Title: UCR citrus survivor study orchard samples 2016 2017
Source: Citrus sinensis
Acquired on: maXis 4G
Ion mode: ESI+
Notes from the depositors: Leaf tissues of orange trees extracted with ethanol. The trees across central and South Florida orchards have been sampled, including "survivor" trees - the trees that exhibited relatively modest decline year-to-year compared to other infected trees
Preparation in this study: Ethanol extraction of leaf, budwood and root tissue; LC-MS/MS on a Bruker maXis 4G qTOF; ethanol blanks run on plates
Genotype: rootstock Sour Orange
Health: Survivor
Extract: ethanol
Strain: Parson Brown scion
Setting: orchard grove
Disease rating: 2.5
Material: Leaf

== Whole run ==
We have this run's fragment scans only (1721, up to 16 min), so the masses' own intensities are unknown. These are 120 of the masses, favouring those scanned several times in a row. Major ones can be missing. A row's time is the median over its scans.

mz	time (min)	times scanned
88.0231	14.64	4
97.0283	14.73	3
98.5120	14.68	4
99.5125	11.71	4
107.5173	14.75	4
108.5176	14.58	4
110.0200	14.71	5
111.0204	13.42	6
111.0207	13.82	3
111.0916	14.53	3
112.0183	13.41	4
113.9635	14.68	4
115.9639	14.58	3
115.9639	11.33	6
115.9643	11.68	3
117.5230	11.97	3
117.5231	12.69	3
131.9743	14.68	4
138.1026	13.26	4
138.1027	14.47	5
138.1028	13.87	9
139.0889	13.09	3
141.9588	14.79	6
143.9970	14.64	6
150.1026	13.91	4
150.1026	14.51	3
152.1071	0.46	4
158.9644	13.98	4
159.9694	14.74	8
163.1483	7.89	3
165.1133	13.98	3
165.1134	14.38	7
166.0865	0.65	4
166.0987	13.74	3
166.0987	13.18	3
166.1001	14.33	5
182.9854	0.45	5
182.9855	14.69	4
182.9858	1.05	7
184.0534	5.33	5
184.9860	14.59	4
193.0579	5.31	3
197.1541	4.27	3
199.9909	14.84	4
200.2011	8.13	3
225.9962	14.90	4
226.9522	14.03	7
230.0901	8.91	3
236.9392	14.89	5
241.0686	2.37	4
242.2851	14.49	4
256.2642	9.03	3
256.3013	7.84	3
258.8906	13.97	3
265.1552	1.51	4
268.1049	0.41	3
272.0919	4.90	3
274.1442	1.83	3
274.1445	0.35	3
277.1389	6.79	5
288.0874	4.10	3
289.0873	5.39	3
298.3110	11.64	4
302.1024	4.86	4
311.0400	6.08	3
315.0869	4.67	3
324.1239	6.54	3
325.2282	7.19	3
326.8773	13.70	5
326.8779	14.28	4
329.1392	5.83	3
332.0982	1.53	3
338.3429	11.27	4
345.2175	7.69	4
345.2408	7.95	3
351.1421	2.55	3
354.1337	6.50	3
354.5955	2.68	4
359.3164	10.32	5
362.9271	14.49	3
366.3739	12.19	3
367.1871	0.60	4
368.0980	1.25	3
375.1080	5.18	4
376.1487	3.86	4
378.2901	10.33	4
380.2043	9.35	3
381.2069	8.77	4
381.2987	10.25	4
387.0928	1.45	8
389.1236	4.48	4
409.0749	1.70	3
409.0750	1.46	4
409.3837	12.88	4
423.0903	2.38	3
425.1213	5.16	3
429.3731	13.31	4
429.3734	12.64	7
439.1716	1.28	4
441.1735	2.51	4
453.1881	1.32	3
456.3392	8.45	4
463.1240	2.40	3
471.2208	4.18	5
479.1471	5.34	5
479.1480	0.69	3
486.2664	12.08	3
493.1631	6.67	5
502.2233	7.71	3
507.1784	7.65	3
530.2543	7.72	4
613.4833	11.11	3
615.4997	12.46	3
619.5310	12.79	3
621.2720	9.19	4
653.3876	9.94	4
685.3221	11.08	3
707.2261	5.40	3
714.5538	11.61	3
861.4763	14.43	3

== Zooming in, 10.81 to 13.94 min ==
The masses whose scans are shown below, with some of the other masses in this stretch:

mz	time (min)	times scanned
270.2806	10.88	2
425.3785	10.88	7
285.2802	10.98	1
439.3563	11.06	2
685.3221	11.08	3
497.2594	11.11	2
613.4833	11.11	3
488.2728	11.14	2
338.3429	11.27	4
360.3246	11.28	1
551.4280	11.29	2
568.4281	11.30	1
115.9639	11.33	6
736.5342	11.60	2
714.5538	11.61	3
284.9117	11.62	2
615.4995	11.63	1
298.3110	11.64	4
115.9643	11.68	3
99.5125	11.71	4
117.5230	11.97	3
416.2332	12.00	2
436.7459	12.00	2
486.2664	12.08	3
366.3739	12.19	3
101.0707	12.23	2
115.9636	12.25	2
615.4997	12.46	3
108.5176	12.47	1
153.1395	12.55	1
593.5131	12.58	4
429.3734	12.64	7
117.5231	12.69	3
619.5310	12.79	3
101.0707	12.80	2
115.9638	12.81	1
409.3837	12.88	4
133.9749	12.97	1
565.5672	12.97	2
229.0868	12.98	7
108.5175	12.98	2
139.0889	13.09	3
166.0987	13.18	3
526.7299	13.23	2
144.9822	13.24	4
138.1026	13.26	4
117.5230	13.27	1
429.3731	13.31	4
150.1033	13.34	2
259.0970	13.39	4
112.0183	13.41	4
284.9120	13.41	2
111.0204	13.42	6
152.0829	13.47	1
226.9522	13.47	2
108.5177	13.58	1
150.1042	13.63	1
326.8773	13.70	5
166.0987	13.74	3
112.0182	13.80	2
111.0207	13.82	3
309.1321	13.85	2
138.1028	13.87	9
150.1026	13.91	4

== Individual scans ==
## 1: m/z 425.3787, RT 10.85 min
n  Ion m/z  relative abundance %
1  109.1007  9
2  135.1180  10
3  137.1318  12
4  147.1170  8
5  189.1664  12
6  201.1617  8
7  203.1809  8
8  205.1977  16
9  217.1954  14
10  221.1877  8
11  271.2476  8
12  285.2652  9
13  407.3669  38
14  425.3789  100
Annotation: Composition C30H49O+; not identified further.
Peak assignments:
425.3789: C30H49O+ precursor
407.3669: C30H47+ (H2O lost)
217.1954: C16H25+
203.1809: C15H23+
201.1617: C15H21+
147.1170: C11H15+
137.1318: C10H17+
135.1180: C10H15+
109.1007: C8H13+
Candidates, with the chance of each:
Protopanaxadiol, CC(C)=CCCC(C)(O)C1CCC2(C)C1C(O)CC1C3(C)CCC(O)C(C)(C)C3CCC12C as [M+H-2H2O]+: 0.22
Faradiol, CC1=CCC2(C)C(O)CC3(C)C(CCC4C5(C)CCC(O)C(C)(C)C5CCC43C)C2C1C as [M+H-H2O]+: 0.05
not listed: 0.73

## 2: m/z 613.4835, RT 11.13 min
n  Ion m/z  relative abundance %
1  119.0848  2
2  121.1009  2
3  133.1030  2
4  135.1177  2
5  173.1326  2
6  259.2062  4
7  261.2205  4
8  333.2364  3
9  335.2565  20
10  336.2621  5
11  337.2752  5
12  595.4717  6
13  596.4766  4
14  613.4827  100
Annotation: Ion C39H65O5+, likely [M+H]+ of C39H64O5; structure open. Class: Glycerolipids.
Peak assignments:
613.4827: C39H65O5+ precursor
595.4717: C39H63O4+ (H2O lost)
337.2752: C21H37O3+
335.2565: C21H35O3+
261.2205: C18H29O+
259.2062: C18H27O+
173.1326: C13H17+
135.1177: C10H15+
121.1009: C9H13+
119.0848: C9H11+

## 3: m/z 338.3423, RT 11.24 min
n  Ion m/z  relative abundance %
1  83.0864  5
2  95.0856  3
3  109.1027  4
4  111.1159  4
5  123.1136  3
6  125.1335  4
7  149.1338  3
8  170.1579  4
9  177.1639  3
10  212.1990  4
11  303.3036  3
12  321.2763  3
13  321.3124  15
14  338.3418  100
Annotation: A weak lead: FA 22:1 amide, C22H43NO, [M+H]+.
Peak assignments:
338.3418: C22H44NO+ precursor
321.3124: C22H41O+ (NH3 lost)
303.3036: C22H39+ (H2O + NH3 lost)
212.1990: C13H26NO+ (C9H18 lost)
177.1639: C13H21+
125.1335: C9H17+
111.1159: C8H15+
95.0856: C7H11+
83.0864: C6H11+

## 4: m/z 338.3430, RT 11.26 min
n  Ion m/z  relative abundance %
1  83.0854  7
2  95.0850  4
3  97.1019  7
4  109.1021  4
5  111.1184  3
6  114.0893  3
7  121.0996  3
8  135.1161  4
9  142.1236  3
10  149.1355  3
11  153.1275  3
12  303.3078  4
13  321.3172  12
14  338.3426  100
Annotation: Ion C22H44NO+, likely [M+H]+ of C22H43NO; structure open.
Peak assignments:
338.3426: C22H44NO+ precursor
321.3172: C22H41O+ (NH3 lost)
153.1275: C10H17O+ (C12H27N lost)
142.1236: C8H16NO+ (C14H28 lost)
135.1161: C10H15+
121.0996: C9H13+
109.1021: C8H13+
97.1019: C7H13+
95.0850: C7H11+
83.0854: C6H11+

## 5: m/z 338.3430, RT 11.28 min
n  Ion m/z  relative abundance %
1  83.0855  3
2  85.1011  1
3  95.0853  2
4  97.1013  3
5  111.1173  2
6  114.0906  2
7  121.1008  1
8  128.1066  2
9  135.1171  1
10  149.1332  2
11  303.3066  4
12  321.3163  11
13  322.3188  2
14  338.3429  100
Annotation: Lipid FA 22:1 amide (C22H43NO, [M+H]+), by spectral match. Class: fatty acid amide.
Peak assignments:
338.3429: C22H44NO+ precursor
321.3163: C22H41O+ (NH3 lost)
303.3066: C22H39+ (H2O + NH3 lost)
149.1332: C11H17+
135.1171: C10H15+
128.1066: C7H14NO+
121.1008: C9H13+
114.0906: C6H12NO+
111.1173: C8H15+
97.1013: C7H13+
95.0853: C7H11+
85.1011: C6H13+
83.0855: C6H11+

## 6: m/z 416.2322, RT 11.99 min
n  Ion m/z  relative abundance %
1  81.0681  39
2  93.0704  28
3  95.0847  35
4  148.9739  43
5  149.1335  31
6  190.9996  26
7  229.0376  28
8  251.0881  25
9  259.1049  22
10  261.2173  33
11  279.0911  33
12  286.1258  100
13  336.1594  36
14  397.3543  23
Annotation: Small ions: 149.1335 C11H17+, 93.0704 C7H9+.

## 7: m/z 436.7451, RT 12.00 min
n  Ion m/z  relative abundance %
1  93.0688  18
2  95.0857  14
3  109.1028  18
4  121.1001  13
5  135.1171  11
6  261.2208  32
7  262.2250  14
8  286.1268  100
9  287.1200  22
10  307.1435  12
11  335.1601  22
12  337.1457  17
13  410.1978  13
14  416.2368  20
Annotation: Small ions: 135.1171 C10H15+, 95.0857 C7H11+.

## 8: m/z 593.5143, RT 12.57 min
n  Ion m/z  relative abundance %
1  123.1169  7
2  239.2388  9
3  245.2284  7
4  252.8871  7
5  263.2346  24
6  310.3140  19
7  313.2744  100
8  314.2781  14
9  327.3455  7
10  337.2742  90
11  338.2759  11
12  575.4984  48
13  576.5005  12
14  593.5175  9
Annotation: Ion C37H69O5+, likely [M+H]+ of C37H68O5; structure open. Class: Glycerolipids.
Peak assignments:
593.5175: C37H69O5+ precursor
575.4984: C37H67O4+ (H2O lost)
337.2742: C21H37O3+
313.2744: C19H37O3+
263.2346: C18H31O+
123.1169: C9H15+

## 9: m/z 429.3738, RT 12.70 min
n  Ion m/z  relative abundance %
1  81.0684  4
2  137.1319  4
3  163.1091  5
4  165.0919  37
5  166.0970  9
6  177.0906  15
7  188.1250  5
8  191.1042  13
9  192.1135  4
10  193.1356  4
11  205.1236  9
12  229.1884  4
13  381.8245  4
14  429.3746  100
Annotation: Composition C29H49O2+; not identified further.
Peak assignments:
429.3746: C29H49O2+ precursor
205.1236: C13H17O2+
177.0906: C11H13O2+
165.0919: C10H13O2+
137.1319: C10H17+
81.0684: C6H9+

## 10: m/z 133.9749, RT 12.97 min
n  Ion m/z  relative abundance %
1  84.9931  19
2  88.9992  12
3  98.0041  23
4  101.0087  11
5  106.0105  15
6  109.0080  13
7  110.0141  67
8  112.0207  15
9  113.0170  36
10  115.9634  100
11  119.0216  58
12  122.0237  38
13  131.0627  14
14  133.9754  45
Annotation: Reads as nickel adduct ion (NiC2H6NO2+). A better scan would help confirm this.

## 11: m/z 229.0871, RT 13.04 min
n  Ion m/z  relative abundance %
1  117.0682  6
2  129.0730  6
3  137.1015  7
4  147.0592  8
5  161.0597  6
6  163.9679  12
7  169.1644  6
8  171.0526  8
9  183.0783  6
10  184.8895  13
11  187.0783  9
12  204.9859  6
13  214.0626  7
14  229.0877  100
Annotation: Composition C14H13O3+; not identified further. A better scan would help confirm this.

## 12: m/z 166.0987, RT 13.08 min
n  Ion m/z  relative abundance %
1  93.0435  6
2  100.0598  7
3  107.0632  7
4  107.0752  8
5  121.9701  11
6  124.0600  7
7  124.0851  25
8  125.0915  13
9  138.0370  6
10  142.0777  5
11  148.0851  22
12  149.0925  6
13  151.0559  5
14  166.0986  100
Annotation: Best ion formula, uncertain: C8H12N3O+. A better scan would help confirm this.

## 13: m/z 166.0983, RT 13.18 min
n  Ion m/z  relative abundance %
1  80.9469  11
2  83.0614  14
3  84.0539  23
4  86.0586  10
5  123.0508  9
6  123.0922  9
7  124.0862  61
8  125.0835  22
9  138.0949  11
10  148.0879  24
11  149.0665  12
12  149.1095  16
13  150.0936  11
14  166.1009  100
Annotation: Losses from the precursor: H2O to 148.0879, HNCO to 123.0922. Small ions: 123.0922 C7H11N2+, 83.0614 C4H7N2+.

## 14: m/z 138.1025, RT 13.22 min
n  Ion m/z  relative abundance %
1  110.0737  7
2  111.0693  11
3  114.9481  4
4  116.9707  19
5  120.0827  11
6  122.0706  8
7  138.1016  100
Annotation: Best ion formula, uncertain: C7H12N3+.

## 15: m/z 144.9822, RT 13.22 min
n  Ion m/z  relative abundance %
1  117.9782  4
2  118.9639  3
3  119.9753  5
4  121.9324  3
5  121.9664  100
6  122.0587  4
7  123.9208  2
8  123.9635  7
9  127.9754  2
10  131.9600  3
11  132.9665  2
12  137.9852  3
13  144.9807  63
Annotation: Reads as inorganic or metal-containing ion.

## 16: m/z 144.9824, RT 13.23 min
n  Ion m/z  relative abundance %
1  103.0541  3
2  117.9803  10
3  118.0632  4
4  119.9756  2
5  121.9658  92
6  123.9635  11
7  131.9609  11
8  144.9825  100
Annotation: Reads as inorganic or metal-containing ion.

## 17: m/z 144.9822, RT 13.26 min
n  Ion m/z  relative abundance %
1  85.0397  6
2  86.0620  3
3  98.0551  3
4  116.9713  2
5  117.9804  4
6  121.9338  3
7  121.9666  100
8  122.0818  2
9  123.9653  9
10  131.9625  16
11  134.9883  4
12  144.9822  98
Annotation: Reads as inorganic or metal-containing ion.

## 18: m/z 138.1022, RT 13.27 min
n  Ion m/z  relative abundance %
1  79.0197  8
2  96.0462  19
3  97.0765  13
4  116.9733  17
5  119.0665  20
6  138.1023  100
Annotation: Best ion formula, uncertain: C7H12N3+.

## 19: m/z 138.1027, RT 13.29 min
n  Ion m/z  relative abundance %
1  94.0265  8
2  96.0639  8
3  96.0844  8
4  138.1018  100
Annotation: Best ion formula, uncertain: C7H12N3+.

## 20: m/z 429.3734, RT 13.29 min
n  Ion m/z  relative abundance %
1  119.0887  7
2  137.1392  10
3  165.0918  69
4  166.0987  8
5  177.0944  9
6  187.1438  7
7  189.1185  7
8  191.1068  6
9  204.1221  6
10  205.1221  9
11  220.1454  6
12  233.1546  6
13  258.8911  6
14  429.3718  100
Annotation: Composition C29H49O2+; not identified further.
Peak assignments:
429.3718: C29H49O2+ precursor
233.1546: C15H21O2+ (C14H28 lost)
205.1221: C13H17O2+
191.1068: C12H15O2+
165.0918: C10H13O2+

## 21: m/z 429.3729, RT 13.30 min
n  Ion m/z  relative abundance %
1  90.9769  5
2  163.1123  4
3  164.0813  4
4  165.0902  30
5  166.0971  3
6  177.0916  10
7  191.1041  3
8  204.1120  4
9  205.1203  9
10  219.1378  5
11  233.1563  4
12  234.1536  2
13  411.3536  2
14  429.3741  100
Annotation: Composition C29H49O2+; not identified further.
Peak assignments:
429.3741: C29H49O2+ precursor
219.1378: C14H19O2+
205.1203: C13H17O2+
177.0916: C11H13O2+
165.0902: C10H13O2+
163.1123: C11H15O+

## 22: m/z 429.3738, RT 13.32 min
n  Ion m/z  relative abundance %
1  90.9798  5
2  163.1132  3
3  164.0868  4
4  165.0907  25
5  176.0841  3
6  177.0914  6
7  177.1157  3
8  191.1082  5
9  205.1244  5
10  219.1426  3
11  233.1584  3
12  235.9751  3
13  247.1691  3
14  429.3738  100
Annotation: Composition C29H49O2+; not identified further.
Peak assignments:
429.3738: C29H49O2+ precursor
247.1691: C16H23O2+ (C13H26 lost)
177.0914: C11H13O2+
165.0907: C10H13O2+

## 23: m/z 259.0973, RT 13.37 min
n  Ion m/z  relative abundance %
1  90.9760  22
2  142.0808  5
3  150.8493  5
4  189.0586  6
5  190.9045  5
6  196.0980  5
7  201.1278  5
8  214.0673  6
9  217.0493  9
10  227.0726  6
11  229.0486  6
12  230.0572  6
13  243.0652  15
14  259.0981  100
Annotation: Composition C15H15O4+; not identified further. A better scan would help confirm this.

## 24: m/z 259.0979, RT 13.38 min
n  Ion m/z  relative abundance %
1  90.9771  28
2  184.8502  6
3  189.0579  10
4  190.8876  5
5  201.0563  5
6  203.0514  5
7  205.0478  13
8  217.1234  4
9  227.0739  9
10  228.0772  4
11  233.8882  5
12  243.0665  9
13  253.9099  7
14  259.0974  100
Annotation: Composition C15H15O4+; not identified further. A better scan would help confirm this.

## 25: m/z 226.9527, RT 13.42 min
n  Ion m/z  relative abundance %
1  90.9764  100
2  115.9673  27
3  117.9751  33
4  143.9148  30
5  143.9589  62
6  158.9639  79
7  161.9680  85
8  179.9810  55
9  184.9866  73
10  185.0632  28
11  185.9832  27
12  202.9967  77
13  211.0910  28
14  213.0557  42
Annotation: Reads as salt cluster ion. A better scan would help confirm this.

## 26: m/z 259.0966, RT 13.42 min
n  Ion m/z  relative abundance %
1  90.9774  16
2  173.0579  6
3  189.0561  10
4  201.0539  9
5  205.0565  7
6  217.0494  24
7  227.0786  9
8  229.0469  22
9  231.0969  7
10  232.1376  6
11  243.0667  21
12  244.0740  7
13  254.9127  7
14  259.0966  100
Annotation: Composition C15H15O4+; not identified further.

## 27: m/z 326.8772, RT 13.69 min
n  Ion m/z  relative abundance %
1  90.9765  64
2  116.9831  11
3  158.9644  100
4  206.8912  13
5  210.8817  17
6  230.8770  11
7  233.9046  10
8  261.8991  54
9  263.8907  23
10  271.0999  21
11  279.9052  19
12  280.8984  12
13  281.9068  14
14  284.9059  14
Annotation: Reads as inorganic or metal-containing ion. A better scan would help confirm this.

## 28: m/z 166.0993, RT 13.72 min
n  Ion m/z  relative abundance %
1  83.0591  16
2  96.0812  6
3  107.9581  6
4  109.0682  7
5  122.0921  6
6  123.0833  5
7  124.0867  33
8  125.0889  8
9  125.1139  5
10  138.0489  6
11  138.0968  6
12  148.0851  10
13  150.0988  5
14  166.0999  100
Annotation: Small ions: 96.0812 C6H10N+.

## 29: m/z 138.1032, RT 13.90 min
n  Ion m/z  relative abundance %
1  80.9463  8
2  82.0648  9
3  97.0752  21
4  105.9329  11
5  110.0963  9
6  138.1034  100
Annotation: Composition C7H12N3+; not identified further.
Peak assignments:
138.1034: C7H12N3+ precursor
97.0752: C5H9N2+ (C2H3N lost)
82.0648: C5H8N+ (C2H4N2 lost)

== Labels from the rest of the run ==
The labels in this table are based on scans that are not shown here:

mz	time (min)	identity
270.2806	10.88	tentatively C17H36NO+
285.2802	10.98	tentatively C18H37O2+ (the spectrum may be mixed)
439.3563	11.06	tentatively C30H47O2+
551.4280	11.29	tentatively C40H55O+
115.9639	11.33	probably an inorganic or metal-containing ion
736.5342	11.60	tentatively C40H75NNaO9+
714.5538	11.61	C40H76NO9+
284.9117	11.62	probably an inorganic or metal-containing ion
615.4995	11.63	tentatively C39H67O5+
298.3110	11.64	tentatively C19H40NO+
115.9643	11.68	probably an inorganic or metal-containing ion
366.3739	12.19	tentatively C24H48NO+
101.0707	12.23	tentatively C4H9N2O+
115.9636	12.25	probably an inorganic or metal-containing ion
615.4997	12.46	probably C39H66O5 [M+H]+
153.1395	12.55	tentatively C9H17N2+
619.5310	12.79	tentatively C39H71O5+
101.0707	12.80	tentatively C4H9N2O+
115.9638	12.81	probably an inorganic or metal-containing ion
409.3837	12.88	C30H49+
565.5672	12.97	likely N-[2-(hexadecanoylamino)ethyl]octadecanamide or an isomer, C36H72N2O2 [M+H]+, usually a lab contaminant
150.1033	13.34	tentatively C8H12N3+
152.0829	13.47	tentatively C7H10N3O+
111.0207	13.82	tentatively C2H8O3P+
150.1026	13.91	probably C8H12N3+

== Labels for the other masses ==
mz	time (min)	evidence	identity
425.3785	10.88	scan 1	C30H49O+
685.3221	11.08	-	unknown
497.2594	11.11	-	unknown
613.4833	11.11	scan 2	probably C39H64O5 [M+H]+
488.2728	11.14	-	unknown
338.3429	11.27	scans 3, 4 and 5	putatively FA 22:1 amide, C22H43NO [M+H]+, usually a lab contaminant
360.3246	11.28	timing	probably [M+Na]+ of the molecule that gives 338.3429 (putatively FA 22:1 amide), usually a lab contaminant
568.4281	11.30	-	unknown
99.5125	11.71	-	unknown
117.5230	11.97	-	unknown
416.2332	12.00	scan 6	unknown
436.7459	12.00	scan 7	unknown
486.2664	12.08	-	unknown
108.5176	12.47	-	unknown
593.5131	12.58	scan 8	probably C37H68O5 [M+H]+
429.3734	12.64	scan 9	C29H49O2+
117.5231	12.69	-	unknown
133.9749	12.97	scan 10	probably a nickel adduct ion
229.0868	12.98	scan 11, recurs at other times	probably C14H13O3+ (perhaps background, or a peak's tail)
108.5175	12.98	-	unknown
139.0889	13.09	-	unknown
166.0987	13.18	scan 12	tentatively C8H12N3O+
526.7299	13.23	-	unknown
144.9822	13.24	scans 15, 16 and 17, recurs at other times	probably an inorganic or metal-containing ion (perhaps background, or a peak's tail)
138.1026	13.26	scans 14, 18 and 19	tentatively C7H12N3+
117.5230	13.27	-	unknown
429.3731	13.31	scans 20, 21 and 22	C29H49O2+
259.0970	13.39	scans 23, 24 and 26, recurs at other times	probably C15H15O4+ (perhaps background, or a peak's tail)
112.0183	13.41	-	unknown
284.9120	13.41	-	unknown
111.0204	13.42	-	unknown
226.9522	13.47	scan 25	probably a salt cluster ion
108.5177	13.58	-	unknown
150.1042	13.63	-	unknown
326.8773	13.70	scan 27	probably an inorganic or metal-containing ion
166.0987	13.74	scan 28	unknown
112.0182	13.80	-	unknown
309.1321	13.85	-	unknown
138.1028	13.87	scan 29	C7H12N3+

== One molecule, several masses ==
- At 11.27 min, 2 masses probably come from one molecule, putatively FA 22:1 amide (C22H43NO), usually a lab contaminant: 338.3429 [M+H]+ and 360.3246 [M+Na]+.